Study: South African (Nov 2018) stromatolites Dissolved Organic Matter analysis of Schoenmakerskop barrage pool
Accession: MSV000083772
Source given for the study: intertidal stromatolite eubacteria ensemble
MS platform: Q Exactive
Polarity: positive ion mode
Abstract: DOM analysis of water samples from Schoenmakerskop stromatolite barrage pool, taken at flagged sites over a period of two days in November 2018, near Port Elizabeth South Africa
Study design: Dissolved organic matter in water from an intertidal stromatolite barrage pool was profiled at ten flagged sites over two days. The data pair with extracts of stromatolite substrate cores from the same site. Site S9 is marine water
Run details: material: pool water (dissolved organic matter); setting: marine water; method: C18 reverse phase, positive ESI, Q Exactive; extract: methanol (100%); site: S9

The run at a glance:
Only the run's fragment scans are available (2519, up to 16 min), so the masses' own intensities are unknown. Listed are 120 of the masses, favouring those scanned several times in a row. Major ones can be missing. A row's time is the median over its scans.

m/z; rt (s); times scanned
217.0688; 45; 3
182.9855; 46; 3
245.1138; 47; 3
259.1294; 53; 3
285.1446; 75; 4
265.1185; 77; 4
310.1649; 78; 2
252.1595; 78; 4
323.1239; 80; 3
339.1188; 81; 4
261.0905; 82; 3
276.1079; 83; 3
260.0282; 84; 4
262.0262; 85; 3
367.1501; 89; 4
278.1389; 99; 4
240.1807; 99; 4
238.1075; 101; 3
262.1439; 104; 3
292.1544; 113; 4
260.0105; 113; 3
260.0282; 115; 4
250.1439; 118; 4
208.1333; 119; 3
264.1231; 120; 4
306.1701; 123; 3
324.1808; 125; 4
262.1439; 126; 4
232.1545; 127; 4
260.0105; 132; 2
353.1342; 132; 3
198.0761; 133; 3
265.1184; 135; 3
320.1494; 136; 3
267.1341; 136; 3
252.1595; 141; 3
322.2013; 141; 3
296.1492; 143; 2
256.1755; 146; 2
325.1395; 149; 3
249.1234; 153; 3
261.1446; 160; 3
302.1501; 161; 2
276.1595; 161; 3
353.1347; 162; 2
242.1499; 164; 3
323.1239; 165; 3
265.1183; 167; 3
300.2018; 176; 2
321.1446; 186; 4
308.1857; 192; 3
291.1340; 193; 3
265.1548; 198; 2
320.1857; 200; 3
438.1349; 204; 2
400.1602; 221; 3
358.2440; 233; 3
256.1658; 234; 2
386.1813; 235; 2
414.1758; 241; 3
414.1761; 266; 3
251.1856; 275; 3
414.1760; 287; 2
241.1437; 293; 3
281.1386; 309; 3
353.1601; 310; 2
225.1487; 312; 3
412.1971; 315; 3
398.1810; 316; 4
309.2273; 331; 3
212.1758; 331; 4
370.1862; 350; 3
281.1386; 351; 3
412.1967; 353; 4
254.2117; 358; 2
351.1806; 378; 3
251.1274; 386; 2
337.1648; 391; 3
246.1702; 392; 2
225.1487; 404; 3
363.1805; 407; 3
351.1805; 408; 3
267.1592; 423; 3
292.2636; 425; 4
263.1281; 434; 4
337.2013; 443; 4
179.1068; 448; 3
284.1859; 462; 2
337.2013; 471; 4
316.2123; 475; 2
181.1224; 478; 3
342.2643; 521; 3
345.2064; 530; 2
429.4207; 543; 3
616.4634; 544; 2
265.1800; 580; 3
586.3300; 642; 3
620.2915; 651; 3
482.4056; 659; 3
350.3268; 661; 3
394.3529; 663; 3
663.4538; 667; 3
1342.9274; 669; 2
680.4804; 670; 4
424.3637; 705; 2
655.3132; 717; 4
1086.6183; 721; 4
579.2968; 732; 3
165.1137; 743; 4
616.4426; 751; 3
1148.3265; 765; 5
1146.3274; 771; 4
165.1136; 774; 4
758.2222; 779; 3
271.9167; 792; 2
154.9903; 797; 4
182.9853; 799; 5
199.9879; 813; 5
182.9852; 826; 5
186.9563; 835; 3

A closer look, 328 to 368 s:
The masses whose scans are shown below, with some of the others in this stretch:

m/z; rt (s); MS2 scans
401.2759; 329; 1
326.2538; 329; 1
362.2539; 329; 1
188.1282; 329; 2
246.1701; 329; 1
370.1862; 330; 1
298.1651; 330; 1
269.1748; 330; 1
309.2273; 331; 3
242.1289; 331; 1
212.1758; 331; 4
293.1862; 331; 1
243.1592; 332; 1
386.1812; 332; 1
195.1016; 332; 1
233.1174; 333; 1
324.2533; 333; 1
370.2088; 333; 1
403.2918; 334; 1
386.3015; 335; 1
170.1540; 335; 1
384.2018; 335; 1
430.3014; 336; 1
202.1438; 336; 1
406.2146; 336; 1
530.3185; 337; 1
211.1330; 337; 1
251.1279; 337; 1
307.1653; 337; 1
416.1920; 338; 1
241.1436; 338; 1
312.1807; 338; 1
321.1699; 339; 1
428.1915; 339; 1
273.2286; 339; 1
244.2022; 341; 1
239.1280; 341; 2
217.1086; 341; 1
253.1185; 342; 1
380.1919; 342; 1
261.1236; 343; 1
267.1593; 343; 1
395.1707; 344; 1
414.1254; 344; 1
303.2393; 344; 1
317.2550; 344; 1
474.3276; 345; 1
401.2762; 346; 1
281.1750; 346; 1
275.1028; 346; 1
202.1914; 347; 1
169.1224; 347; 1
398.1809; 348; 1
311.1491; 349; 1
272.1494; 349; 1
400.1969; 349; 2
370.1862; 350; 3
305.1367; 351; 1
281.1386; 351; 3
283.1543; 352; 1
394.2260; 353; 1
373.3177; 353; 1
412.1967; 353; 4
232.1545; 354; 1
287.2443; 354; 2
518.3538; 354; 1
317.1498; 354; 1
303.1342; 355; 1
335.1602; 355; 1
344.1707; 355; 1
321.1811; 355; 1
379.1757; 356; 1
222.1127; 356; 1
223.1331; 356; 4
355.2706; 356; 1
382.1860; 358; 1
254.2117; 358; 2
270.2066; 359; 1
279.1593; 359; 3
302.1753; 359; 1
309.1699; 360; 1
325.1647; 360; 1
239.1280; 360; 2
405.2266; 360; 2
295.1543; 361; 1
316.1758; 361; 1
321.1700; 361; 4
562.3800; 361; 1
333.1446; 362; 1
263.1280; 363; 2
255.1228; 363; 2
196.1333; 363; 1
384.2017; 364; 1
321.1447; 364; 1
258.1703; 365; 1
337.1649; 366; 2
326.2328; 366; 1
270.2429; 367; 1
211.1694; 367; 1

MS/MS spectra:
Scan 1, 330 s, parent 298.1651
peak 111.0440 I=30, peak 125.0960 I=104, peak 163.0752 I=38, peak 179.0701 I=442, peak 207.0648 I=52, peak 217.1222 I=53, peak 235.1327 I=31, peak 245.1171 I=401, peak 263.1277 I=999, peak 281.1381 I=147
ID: C15H24NO5+; most likely C15H20O5 as [M+NH4]+. No structure assigned.
Fragment ions:
- m/z 125.0960 C8H13O+
- m/z 179.0701 C10H11O3+
- m/z 217.1222 C14H17O2+
- m/z 245.1171 C15H17O3+
- m/z 263.1277 C15H19O4+
- m/z 281.1381 C15H21O5+

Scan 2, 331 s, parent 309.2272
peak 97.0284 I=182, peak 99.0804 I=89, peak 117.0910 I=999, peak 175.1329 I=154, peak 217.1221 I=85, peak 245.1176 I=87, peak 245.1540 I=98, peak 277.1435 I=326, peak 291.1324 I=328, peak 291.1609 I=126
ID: C15H33O6+; most likely C15H32O6 as [M+H]+. No structure assigned.
Fragment ions:
- m/z 97.0284 C5H5O2+
- m/z 99.0804 C6H11O+
- m/z 117.0910 C6H13O2+
- m/z 175.1329 C9H19O3+

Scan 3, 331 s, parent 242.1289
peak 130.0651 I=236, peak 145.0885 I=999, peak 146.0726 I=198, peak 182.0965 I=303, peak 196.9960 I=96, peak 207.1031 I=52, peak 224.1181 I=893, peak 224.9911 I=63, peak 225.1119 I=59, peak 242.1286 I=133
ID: Ion formula C14H16N3O+; adduct and structure open.
Fragment ions:
- m/z 130.0651 C9H8N+
- m/z 145.0885 C10H11N+•
- m/z 146.0726 C10H10O+•
- m/z 182.0965 C13H12N+
- m/z 224.1181 C14H14N3+
- m/z 242.1286 C14H16N3O+ precursor

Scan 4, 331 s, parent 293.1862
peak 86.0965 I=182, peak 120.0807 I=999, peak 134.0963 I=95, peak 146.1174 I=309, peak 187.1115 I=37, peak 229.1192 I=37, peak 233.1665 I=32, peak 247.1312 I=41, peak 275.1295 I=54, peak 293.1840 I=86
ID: Tentatively COC(=O)C(CC(C)C)NC(=O)C(N)Cc1ccccc1 or a related isomer (C16H24N2O3, [M+H]+). Likely class: Carboxylic acids and derivatives.
Fragment ions:
- m/z 86.0965 C5H12N+
- m/z 120.0807 C8H10N+
- m/z 134.0963 C9H12N+
- m/z 146.1174 C7H16NO2+
- m/z 293.1840 C16H25N2O3+ precursor
Candidates for C16H24N2O3 [M+H]+, with the chance of each:
- 0.36 COC(=O)C(CC(C)C)NC(=O)C(N)Cc1ccccc1
- 0.64 none of these

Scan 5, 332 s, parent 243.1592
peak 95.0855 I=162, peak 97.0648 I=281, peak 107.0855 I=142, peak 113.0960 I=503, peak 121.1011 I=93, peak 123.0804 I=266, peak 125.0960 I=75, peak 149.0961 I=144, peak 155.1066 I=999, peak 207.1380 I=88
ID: C13H23O4+; most likely C13H22O4 as [M+H]+. No structure assigned.
Fragment ions:
- m/z 95.0855 C7H11+
- m/z 97.0648 C6H9O+
- m/z 107.0855 C8H11+
- m/z 113.0960 C7H13O+
- m/z 121.1011 C9H13+
- m/z 123.0804 C8H11O+
- m/z 125.0960 C8H13O+
- m/z 149.0961 C10H13O+
- m/z 155.1066 C9H15O2+
- m/z 207.1380 C13H19O2+

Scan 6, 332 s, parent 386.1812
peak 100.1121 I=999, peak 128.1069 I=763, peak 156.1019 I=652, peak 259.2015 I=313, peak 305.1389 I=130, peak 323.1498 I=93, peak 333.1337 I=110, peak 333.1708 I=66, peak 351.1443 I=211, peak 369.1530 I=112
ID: Ion formula probably C18H28NO8+.
Fragment ions:
- m/z 156.1019 C8H14NO2+
- m/z 305.1389 C17H21O5+
- m/z 323.1498 C17H23O6+
- m/z 333.1337 C18H21O6+
- m/z 351.1443 C18H23O7+

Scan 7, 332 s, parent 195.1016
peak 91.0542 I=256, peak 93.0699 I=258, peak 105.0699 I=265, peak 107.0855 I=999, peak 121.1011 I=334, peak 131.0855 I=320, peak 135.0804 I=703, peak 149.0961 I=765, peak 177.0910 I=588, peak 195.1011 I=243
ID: Level 3: related to the [M+H]+ ion of 7,8-dihydroxy-3,5,7-trimethyl-8H-isochromen-6-one, CC1=CC2=C(C)C(=O)C(C)(O)C(O)C2=CO1, with -CO (-27.9949 Da). (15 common, 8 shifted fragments) Ion C11H15O3+, neutral C11H14O3. The link is tentative.
Fragment ions:
- m/z 91.0542 C7H7+
- m/z 93.0699 C7H9+
- m/z 105.0699 C8H9+
- m/z 107.0855 C8H11+
- m/z 121.1011 C9H13+
- m/z 131.0855 C10H11+
- m/z 135.0804 C9H11O+
- m/z 149.0961 C10H13O+
- m/z 177.0910 C11H13O2+
- m/z 195.1011 C11H15O3+ precursor

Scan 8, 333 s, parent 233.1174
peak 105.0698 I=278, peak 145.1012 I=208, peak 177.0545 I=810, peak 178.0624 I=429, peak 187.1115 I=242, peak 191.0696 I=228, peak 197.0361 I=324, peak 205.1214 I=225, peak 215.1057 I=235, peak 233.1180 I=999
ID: Ion formula C14H17O3+; adduct and structure open.
Fragment ions:
- m/z 105.0698 C8H9+
- m/z 145.1012 C11H13+
- m/z 177.0545 C10H9O3+
- m/z 178.0624 C10H10O3+•
- m/z 187.1115 C13H15O+
- m/z 191.0696 C11H11O3+
- m/z 205.1214 C13H17O2+
- m/z 215.1057 C14H15O2+
- m/z 233.1180 C14H17O3+ precursor

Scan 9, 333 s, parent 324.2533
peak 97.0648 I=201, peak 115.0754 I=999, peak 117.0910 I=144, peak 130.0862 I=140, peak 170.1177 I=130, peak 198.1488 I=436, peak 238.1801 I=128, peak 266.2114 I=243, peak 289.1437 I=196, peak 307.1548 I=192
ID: Ion formula probably C19H34NO3+. This scan alone may not settle the call.
Fragment ions:
- m/z 97.0648 C6H9O+
- m/z 115.0754 C6H11O2+
- m/z 117.0910 C6H13O2+
- m/z 130.0862 C6H12NO2+
- m/z 170.1177 C9H16NO2+
- m/z 198.1488 C11H20NO2+
- m/z 238.1801 C14H24NO2+
- m/z 266.2114 C16H28NO2+

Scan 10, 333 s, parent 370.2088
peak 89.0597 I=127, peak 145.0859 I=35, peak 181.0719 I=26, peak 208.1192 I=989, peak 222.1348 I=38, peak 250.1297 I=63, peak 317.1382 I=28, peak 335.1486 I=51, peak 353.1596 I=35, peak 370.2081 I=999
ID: Low-mass fragments fit 89.0597 C4H9O2+.

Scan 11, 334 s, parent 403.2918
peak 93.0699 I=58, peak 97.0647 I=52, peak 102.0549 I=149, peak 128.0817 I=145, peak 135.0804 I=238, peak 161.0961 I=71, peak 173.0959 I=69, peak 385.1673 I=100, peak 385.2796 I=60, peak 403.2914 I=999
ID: Candidate ion formulas, none certain: C19H39N4O5+, score 0.86. Top candidate: [M+H]+ of C19H38N4O5. If C19H39N4O5+: assigned ions: 173.0959 C12H13O+, 161.0961 C11H13O+, 135.0804 C9H11O+, 128.0817 C5H10N3O+, 102.0549 C4H8NO2+, 97.0647 C6H9O+, 93.0699 C7H9+.

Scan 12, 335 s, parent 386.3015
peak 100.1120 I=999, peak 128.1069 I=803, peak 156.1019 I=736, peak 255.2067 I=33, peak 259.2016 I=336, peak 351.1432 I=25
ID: C20H40N3O4+; most likely C20H39N3O4 as [M+H]+. No structure assigned. Likely class: Carboxylic acids and derivatives.
Fragment ions:
- m/z 100.1120 C6H14N+
- m/z 128.1069 C7H14NO+
- m/z 156.1019 C8H14NO2+
- m/z 259.2016 C13H27N2O3+

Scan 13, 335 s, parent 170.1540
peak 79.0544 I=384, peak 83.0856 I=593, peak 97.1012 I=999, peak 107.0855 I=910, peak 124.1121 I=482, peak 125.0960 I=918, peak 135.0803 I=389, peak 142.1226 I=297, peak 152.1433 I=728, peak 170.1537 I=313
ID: Ion formula C10H20NO+; adduct and structure open.
Fragment ions:
- m/z 79.0544 C6H7+
- m/z 83.0856 C6H11+
- m/z 97.1012 C7H13+
- m/z 107.0855 C8H11+
- m/z 124.1121 C8H14N+
- m/z 125.0960 C8H13O+
- m/z 142.1226 C8H16NO+
- m/z 152.1433 C10H18N+
- m/z 170.1537 C10H20NO+ precursor

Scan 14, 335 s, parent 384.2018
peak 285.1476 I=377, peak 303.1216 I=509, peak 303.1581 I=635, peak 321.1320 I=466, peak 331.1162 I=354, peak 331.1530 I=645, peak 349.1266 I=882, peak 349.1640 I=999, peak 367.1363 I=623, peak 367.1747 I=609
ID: C19H30NO7+; most likely C19H26O7 as [M+NH4]+. No structure assigned.
Fragment ions:
- m/z 285.1476 C18H21O3+
- m/z 303.1581 C18H23O4+
- m/z 331.1530 C19H23O5+
- m/z 349.1640 C19H25O6+
- m/z 367.1747 C19H27O7+

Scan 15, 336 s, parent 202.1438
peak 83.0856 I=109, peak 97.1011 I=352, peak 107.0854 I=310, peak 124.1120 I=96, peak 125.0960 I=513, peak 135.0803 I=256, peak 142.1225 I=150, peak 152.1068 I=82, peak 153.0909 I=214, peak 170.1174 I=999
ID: Ion formula C10H20NO3+; adduct and structure open.
Fragment ions:
- m/z 83.0856 C6H11+
- m/z 97.1011 C7H13+
- m/z 107.0854 C8H11+
- m/z 124.1120 C8H14N+
- m/z 125.0960 C8H13O+
- m/z 135.0803 C9H11O+
- m/z 142.1225 C8H16NO+
- m/z 152.1068 C9H14NO+
- m/z 153.0909 C9H13O2+
- m/z 170.1174 C9H16NO2+

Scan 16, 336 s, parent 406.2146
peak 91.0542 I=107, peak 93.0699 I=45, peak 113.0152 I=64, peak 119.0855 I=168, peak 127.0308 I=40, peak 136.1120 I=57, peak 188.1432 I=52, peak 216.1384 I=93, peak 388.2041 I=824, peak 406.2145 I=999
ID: C23H33ClNO3+; most likely C23H32ClNO3 as [M+H]+. No structure assigned.
Fragment ions:
- m/z 91.0542 C7H7+
- m/z 93.0699 C7H9+
- m/z 113.0152 C6H6Cl+
- m/z 119.0855 C9H11+
- m/z 127.0308 C7H8Cl+
- m/z 136.1120 C9H14N+
- m/z 188.1432 C13H18N+
- m/z 216.1384 C14H18NO+
- m/z 388.2041 C23H31ClNO2+
- m/z 406.2145 C23H33ClNO3+ precursor
Candidates for C23H32ClNO3 [M+H]+, with the chance of each:
- 0.19 halichlorine, CC1C=CC(O)C=C(Cl)CCOC(=O)C2=CCC3CCCC4(CCCC14)N3C2
- 0.81 none of these

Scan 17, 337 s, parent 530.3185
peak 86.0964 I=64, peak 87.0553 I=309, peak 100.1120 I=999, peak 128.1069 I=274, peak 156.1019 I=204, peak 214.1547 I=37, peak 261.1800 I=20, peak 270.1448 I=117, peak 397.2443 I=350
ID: Low-mass fragments fit 156.1019 C8H14NO2+, 128.1069 C7H14NO+, 100.1120 C6H14N+, 87.0553 C3H7N2O+, 86.0964 C5H12N+. Candidate ion formulas, none certain: C24H44N5O8+, score 0.31.

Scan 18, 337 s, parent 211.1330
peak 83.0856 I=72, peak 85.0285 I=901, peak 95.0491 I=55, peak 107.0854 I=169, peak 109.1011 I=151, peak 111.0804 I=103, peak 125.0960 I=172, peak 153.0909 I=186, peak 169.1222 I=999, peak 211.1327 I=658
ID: Ion formula C12H19O3+; adduct and structure open.
Fragment ions:
- m/z 83.0856 C6H11+
- m/z 85.0285 C4H5O2+
- m/z 95.0491 C6H7O+
- m/z 107.0854 C8H11+
- m/z 109.1011 C8H13+
- m/z 111.0804 C7H11O+
- m/z 125.0960 C8H13O+
- m/z 153.0909 C9H13O2+
- m/z 169.1222 C10H17O2+
- m/z 211.1327 C12H19O3+ precursor

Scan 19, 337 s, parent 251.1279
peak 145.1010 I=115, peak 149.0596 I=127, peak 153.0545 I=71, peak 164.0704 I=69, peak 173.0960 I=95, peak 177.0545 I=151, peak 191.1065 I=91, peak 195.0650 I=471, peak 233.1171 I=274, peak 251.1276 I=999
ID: C14H19O4+; most likely C14H18O4 as [M+H]+. No structure assigned.
Fragment ions:
- m/z 145.1010 C11H13+
- m/z 149.0596 C9H9O2+
- m/z 153.0545 C8H9O3+
- m/z 173.0960 C12H13O+
- m/z 177.0545 C10H9O3+
- m/z 191.1065 C12H15O2+
- m/z 195.0650 C10H11O4+
- m/z 233.1171 C14H17O3+
- m/z 251.1276 C14H19O4+ precursor

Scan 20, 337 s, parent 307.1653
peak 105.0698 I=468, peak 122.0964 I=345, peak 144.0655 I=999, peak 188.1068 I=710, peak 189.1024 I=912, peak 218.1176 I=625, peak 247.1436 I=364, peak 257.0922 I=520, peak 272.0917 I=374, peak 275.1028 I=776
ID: Precursor loses C2H4O2 to 247.1436. Low-mass fragments fit 144.0655 C6H10NO3+, 122.0964 C8H12N+, 105.0698 C8H9+.

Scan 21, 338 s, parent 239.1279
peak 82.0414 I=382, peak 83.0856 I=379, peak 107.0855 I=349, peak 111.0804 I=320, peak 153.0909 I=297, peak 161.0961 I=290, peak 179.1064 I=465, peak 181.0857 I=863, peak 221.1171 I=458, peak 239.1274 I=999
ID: Ion formula C13H19O4+; adduct and structure open.
Fragment ions:
- m/z 83.0856 C6H11+
- m/z 107.0855 C8H11+
- m/z 111.0804 C7H11O+
- m/z 153.0909 C9H13O2+
- m/z 161.0961 C11H13O+
- m/z 179.1064 C11H15O2+
- m/z 181.0857 C10H13O3+
- m/z 221.1171 C13H17O3+
- m/z 239.1274 C13H19O4+ precursor

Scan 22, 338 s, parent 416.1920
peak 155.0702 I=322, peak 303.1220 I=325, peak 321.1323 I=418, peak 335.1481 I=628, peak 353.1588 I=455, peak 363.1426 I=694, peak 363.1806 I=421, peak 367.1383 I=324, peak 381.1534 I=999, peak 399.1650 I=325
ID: C19H30NO9+; most likely C19H26O9 as [M+NH4]+. No structure assigned.
Fragment ions:
- m/z 155.0702 C8H11O3+
- m/z 303.1220 C17H19O5+
- m/z 321.1323 C17H21O6+
- m/z 335.1481 C18H23O6+
- m/z 353.1588 C18H25O7+
- m/z 367.1383 C18H23O8+
- m/z 381.1534 C19H25O8+
- m/z 399.1650 C19H27O9+

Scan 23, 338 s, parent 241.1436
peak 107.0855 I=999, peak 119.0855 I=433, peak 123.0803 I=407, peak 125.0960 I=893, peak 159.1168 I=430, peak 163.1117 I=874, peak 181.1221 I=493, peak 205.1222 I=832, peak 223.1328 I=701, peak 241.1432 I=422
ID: C13H21O4+; most likely C13H20O4 as [M+H]+. No structure assigned.
Fragment ions:
- m/z 107.0855 C8H11+
- m/z 119.0855 C9H11+
- m/z 123.0803 C8H11O+
- m/z 125.0960 C8H13O+
- m/z 159.1168 C12H15+
- m/z 163.1117 C11H15O+
- m/z 181.1221 C11H17O2+
- m/z 205.1222 C13H17O2+
- m/z 223.1328 C13H19O3+
- m/z 241.1432 C13H21O4+ precursor

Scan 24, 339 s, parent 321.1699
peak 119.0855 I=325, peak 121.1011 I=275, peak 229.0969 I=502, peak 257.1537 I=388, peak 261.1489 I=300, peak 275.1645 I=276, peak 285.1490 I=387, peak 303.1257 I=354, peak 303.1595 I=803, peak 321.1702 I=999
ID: C18H25O5+; most likely C18H24O5 as [M+H]+. No structure assigned.
Fragment ions:
- m/z 119.0855 C9H11+
- m/z 121.1011 C9H13+
- m/z 257.1537 C17H21O2+
- m/z 261.1489 C16H21O3+
- m/z 275.1645 C17H23O3+
- m/z 285.1490 C18H21O3+
- m/z 303.1595 C18H23O4+
- m/z 321.1702 C18H25O5+ precursor

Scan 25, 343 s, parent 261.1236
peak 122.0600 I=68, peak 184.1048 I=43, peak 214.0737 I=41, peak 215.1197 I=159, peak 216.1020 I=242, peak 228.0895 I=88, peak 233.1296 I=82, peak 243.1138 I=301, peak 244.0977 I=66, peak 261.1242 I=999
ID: C14H17N2O3+; most likely C14H16N2O3 as [M+H]+. No structure assigned.
Fragment ions:
- m/z 122.0600 C7H8NO+
- m/z 214.0737 C12H10N2O2+•
- m/z 216.1020 C13H14NO2+
- m/z 228.0895 C13H12N2O2+•
- m/z 244.0977 C14H14NO3+
- m/z 261.1242 C14H17N2O3+ precursor

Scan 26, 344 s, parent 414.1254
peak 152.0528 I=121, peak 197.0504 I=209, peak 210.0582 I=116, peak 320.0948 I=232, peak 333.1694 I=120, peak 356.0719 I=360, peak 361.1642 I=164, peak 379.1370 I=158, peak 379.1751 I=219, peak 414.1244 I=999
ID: Unassigned.

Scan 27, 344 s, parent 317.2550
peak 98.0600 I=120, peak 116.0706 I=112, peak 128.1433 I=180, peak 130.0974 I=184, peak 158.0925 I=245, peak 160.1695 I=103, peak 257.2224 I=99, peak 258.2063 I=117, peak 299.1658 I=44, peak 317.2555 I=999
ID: Low-mass fragments fit 160.1695 C9H22NO+, 158.0925 C6H12N3O2+, 130.0974 C5H12N3O+, 128.1433 C8H18N+, 116.0706 C5H10NO2+, 98.0600 C5H8NO+. Candidate ion formulas, none certain: C15H33N4O3+, score 0.35.

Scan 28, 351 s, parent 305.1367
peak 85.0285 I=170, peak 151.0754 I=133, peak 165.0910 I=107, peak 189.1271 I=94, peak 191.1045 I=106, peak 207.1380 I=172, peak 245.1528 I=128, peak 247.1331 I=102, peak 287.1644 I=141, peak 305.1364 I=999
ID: Ion formula probably C15H22NaO5+. This ion alone may not settle the call.
Fragment ions:
- m/z 85.0285 C4H5O2+
- m/z 151.0754 C9H11O2+
- m/z 165.0910 C10H13O2+
- m/z 189.1271 C13H17O+
- m/z 191.1045 C10H16NaO2+
- m/z 207.1380 C13H19O2+
- m/z 247.1331 C15H19O3+
- m/z 305.1364 C15H22NaO5+ precursor

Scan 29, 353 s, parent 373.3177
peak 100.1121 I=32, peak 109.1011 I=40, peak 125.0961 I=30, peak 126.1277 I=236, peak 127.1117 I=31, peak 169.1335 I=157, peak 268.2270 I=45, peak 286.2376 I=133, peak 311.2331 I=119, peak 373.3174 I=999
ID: Low-mass fragments fit 169.1335 C9H17N2O+, 127.1117 C8H15O+, 126.1277 C8H16N+, 125.0961 C8H13O+, 109.1011 C8H13+, 100.1121 C6H14N+. Candidate ion formulas, none certain: C19H41N4O3+, score 0.24.

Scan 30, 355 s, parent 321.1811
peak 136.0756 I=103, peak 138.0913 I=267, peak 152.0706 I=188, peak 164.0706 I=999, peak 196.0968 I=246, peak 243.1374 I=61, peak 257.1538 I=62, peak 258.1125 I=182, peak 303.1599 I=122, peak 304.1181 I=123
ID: Ion formula probably C17H25N2O4+.
Fragment ions:
- m/z 136.0756 C8H10NO+
- m/z 138.0913 C8H12NO+
- m/z 152.0706 C8H10NO2+
- m/z 164.0706 C9H10NO2+
- m/z 196.0968 C10H14NO3+
- m/z 243.1374 C16H19O2+
- m/z 258.1125 C15H16NO3+

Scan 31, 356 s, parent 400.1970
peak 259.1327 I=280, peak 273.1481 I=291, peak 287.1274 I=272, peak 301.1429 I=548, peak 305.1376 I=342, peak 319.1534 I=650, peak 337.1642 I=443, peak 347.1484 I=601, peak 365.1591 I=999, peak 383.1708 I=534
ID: C19H30NO8+; most likely C19H26O8 as [M+NH4]+. No structure assigned.
Fragment ions:
- m/z 259.1327 C16H19O3+
- m/z 273.1481 C17H21O3+
- m/z 287.1274 C17H19O4+
- m/z 301.1429 C18H21O4+
- m/z 305.1376 C17H21O5+
- m/z 319.1534 C18H23O5+
- m/z 337.1642 C18H25O6+
- m/z 347.1484 C19H23O6+
- m/z 365.1591 C19H25O7+
- m/z 383.1708 C19H27O8+

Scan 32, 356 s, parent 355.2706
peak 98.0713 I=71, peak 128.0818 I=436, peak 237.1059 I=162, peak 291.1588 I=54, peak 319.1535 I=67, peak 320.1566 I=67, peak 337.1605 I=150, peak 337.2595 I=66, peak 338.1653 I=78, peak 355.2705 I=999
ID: Precursor loses H2O to 337.2595. Low-mass fragments fit 128.0818 C5H10N3O+, 98.0713 C4H8N3+.

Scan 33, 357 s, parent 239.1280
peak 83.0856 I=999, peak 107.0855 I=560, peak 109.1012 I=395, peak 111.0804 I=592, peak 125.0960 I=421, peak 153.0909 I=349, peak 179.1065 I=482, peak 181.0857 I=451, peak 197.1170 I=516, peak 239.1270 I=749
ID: Ion formula C13H19O4+; adduct and structure open.
Fragment ions:
- m/z 83.0856 C6H11+
- m/z 107.0855 C8H11+
- m/z 109.1012 C8H13+
- m/z 111.0804 C7H11O+
- m/z 125.0960 C8H13O+
- m/z 153.0909 C9H13O2+
- m/z 179.1065 C11H15O2+
- m/z 181.0857 C10H13O3+
- m/z 197.1170 C11H17O3+
- m/z 239.1270 C13H19O4+ precursor

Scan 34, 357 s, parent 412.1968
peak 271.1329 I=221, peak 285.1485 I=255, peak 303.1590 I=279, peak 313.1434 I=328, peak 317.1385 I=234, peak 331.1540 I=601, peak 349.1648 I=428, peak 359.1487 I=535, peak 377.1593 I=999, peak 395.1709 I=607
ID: C20H30NO8+; most likely C20H26O8 as [M+NH4]+. No structure assigned.
Fragment ions:
- m/z 271.1329 C17H19O3+
- m/z 285.1485 C18H21O3+
- m/z 303.1590 C18H23O4+
- m/z 313.1434 C19H21O4+
- m/z 317.1385 C18H21O5+
- m/z 331.1540 C19H23O5+
- m/z 349.1648 C19H25O6+
- m/z 359.1487 C20H23O6+
- m/z 377.1593 C20H25O7+
- m/z 395.1709 C20H27O8+

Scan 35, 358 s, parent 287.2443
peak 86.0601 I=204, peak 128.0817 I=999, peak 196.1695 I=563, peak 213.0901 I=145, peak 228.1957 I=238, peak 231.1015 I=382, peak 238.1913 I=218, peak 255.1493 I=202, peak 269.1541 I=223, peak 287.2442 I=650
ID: C14H31N4O2+; most likely C14H30N4O2 as [M+H]+. No structure assigned. This scan alone may not settle the call.
Fragment ions:
- m/z 86.0601 C4H8NO+
- m/z 128.0817 C5H10N3O+
- m/z 196.1695 C12H22NO+
- m/z 228.1957 C13H26NO2+
- m/z 238.1913 C13H24N3O+
- m/z 287.2442 C14H31N4O2+ precursor

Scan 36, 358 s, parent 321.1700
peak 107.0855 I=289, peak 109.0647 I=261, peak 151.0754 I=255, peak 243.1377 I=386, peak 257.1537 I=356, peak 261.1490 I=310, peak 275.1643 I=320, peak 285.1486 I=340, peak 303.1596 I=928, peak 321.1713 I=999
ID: C18H25O5+; most likely C18H24O5 as [M+H]+. No structure assigned.
Fragment ions:
- m/z 107.0855 C8H11+
- m/z 109.0647 C7H9O+
- m/z 151.0754 C9H11O2+
- m/z 243.1377 C16H19O2+
- m/z 257.1537 C17H21O2+
- m/z 261.1490 C16H21O3+
- m/z 275.1643 C17H23O3+
- m/z 285.1486 C18H21O3+
- m/z 303.1596 C18H23O4+
- m/z 321.1713 C18H25O5+ precursor

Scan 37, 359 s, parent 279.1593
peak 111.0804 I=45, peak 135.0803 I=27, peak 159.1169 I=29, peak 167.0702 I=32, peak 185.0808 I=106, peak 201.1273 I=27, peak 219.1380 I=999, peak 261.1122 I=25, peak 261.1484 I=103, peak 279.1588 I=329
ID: Ion formula C16H23O4+; adduct and structure open.
Fragment ions:
- m/z 111.0804 C7H11O+
- m/z 185.0808 C9H13O4+
- m/z 219.1380 C14H19O2+
- m/z 261.1484 C16H21O3+
- m/z 279.1588 C16H23O4+ precursor

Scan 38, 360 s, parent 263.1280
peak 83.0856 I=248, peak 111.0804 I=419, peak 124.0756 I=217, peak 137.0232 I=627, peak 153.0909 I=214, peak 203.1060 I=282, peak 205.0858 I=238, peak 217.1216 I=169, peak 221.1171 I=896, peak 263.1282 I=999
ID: Ion formula C15H19O4+; adduct and structure open.
Fragment ions:
- m/z 83.0856 C6H11+
- m/z 111.0804 C7H11O+
- m/z 137.0232 C7H5O3+
- m/z 153.0909 C9H13O2+
- m/z 203.1060 C13H15O2+
- m/z 205.0858 C12H13O3+
- m/z 217.1216 C14H17O2+
- m/z 221.1171 C13H17O3+
- m/z 263.1282 C15H19O4+ precursor

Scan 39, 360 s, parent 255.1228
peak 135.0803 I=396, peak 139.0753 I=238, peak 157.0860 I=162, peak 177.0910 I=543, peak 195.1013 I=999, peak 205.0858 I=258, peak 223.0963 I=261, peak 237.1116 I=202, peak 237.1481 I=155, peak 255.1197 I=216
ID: C13H19O5+; most likely C13H18O5 as [M+H]+. No structure assigned.
Fragment ions:
- m/z 135.0803 C9H11O+
- m/z 139.0753 C8H11O2+
- m/z 157.0860 C8H13O3+
- m/z 177.0910 C11H13O2+
- m/z 195.1013 C11H15O3+
- m/z 205.0858 C12H13O3+
- m/z 223.0963 C12H15O4+
- m/z 237.1116 C13H17O4+
- m/z 255.1197 C13H19O5+ precursor

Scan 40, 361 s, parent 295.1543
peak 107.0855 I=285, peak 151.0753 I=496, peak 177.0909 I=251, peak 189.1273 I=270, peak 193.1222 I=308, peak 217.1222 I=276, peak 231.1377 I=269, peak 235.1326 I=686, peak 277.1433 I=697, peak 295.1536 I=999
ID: Ion formula C16H23O5+; adduct and structure open.
Fragment ions:
- m/z 107.0855 C8H11+
- m/z 151.0753 C9H11O2+
- m/z 177.0909 C11H13O2+
- m/z 189.1273 C13H17O+
- m/z 193.1222 C12H17O2+
- m/z 217.1222 C14H17O2+
- m/z 231.1377 C15H19O2+
- m/z 235.1326 C14H19O3+
- m/z 277.1433 C16H21O4+
- m/z 295.1536 C16H23O5+ precursor

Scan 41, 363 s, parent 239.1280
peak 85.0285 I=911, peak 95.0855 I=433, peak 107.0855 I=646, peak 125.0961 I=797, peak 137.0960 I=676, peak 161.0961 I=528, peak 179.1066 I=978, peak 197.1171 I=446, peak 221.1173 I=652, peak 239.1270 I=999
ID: Ion formula C13H19O4+; adduct and structure open.
Fragment ions:
- m/z 85.0285 C4H5O2+
- m/z 95.0855 C7H11+
- m/z 107.0855 C8H11+
- m/z 125.0961 C8H13O+
- m/z 137.0960 C9H13O+
- m/z 161.0961 C11H13O+
- m/z 179.1066 C11H15O2+
- m/z 197.1171 C11H17O3+
- m/z 221.1173 C13H17O3+
- m/z 239.1270 C13H19O4+ precursor

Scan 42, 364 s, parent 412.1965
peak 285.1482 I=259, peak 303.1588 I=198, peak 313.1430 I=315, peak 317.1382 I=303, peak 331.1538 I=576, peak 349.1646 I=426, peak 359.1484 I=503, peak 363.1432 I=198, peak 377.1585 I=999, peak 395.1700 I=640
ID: C20H30NO8+; most likely C20H26O8 as [M+NH4]+. No structure assigned.
Fragment ions:
- m/z 285.1482 C18H21O3+
- m/z 303.1588 C18H23O4+
- m/z 313.1430 C19H21O4+
- m/z 317.1382 C18H21O5+
- m/z 331.1538 C19H23O5+
- m/z 349.1646 C19H25O6+
- m/z 359.1484 C20H23O6+
- m/z 363.1432 C19H23O7+
- m/z 377.1585 C20H25O7+
- m/z 395.1700 C20H27O8+

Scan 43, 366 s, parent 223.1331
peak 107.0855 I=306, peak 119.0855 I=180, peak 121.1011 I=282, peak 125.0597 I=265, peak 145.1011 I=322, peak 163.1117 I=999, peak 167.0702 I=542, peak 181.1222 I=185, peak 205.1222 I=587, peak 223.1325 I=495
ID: Ion formula C13H19O3+; adduct and structure open.
Fragment ions:
- m/z 107.0855 C8H11+
- m/z 119.0855 C9H11+
- m/z 121.1011 C9H13+
- m/z 125.0597 C7H9O2+
- m/z 145.1011 C11H13+
- m/z 163.1117 C11H15O+
- m/z 167.0702 C9H11O3+
- m/z 181.1222 C11H17O2+
- m/z 205.1222 C13H17O2+
- m/z 223.1325 C13H19O3+ precursor

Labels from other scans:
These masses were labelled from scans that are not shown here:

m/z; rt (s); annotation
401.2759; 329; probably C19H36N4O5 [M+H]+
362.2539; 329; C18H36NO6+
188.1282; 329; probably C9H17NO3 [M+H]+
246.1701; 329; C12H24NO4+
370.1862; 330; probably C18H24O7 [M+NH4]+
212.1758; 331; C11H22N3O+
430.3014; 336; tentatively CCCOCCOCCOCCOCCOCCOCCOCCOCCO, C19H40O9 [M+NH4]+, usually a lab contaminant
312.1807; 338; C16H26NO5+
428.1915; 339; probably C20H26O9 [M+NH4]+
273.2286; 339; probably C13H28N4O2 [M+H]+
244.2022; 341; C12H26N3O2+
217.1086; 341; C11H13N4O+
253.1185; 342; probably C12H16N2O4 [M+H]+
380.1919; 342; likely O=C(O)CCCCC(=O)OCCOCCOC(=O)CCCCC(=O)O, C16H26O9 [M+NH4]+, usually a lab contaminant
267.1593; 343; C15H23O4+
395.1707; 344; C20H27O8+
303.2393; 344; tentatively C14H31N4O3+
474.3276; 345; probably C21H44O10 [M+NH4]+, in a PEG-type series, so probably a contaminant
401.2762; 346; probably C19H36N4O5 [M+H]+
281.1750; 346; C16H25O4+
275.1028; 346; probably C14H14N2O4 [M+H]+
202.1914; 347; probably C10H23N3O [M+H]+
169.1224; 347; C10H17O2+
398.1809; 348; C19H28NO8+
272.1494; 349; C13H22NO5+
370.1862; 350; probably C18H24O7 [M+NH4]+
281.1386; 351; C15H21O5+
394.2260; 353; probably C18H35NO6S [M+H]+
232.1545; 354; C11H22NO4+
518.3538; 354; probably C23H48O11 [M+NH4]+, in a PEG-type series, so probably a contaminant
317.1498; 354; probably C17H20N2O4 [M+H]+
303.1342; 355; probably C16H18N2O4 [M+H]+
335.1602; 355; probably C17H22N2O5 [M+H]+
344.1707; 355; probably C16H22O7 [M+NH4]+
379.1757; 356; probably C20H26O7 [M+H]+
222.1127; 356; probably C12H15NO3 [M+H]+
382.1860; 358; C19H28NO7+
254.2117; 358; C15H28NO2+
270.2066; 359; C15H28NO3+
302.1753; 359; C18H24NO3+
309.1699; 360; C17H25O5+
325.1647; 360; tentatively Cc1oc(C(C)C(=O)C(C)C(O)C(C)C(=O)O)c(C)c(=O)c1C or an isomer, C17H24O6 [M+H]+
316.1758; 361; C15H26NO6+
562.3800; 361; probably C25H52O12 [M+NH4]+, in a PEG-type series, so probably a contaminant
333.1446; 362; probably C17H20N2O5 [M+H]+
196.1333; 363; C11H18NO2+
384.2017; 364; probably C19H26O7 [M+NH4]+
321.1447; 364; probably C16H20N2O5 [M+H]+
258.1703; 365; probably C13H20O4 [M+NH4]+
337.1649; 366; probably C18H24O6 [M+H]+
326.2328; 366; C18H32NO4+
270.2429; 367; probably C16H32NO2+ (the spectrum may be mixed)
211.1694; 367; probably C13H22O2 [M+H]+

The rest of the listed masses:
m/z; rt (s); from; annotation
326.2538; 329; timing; probably [M+NH4]+ of the molecule that gives 309.2273 (C15H32O6)
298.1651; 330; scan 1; probably C15H20O5 [M+NH4]+
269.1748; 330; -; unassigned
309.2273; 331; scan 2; probably C15H32O6 [M+H]+
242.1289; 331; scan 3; C14H16N3O+
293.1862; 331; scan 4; tentatively COC(=O)C(CC(C)C)NC(=O)C(N)Cc1ccccc1 or an isomer, C16H24N2O3 [M+H]+
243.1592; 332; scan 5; probably C13H22O4 [M+H]+
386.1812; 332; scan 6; tentatively C18H28NO8+
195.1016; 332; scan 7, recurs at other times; probably C11H14O3 [M+H]+ (perhaps background, or a peak's tail)
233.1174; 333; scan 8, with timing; probably [M+H-H2O]+ of the molecule that gives 251.1279 (C14H18O4)
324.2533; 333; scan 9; tentatively C19H34NO3+
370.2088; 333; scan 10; unassigned
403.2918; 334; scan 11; unassigned
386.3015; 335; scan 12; probably C20H39N3O4 [M+H]+
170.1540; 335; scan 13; C10H20NO+
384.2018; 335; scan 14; probably C19H26O7 [M+NH4]+
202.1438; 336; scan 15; C10H20NO3+
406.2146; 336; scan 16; probably C23H32ClNO3 [M+H]+
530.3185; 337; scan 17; unassigned
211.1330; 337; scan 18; C12H19O3+
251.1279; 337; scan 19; probably C14H18O4 [M+H]+
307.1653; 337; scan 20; unassigned
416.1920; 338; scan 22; probably C19H26O9 [M+NH4]+
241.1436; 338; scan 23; probably C13H20O4 [M+H]+
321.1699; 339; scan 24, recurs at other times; probably C18H24O5 [M+H]+ (perhaps background, or a peak's tail)
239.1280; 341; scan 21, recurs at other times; C13H19O4+ (perhaps background, or a peak's tail)
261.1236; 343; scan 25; probably C14H16N2O3 [M+H]+
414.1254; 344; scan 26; unassigned
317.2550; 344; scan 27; unassigned
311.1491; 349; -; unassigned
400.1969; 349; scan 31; probably C19H26O8 [M+NH4]+
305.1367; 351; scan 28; tentatively C15H22NaO5+
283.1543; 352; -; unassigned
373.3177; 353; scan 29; unassigned
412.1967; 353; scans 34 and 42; probably C20H26O8 [M+NH4]+
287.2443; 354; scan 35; probably C14H30N4O2 [M+H]+
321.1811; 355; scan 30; tentatively C17H25N2O4+
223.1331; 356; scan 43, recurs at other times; C13H19O3+ (perhaps background, or a peak's tail)
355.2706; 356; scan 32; unassigned
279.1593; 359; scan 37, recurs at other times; C16H23O4+ (perhaps background, or a peak's tail)
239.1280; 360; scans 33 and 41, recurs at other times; C13H19O4+ (perhaps background, or a peak's tail)
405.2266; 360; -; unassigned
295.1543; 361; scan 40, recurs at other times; C16H23O5+ (perhaps background, or a peak's tail)
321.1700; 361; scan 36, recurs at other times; probably C18H24O5 [M+H]+ (perhaps background, or a peak's tail)
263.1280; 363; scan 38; C15H19O4+
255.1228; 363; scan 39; probably C13H18O5 [M+H]+

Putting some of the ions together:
- At 331 s, 2 masses probably come from one molecule, C15H32O6: 309.2273 [M+H]+ and 326.2538 [M+NH4]+.
- At 337 s, 2 masses probably come from one molecule, C14H18O4: 251.1279 [M+H]+ and 233.1174 [M+H-H2O]+.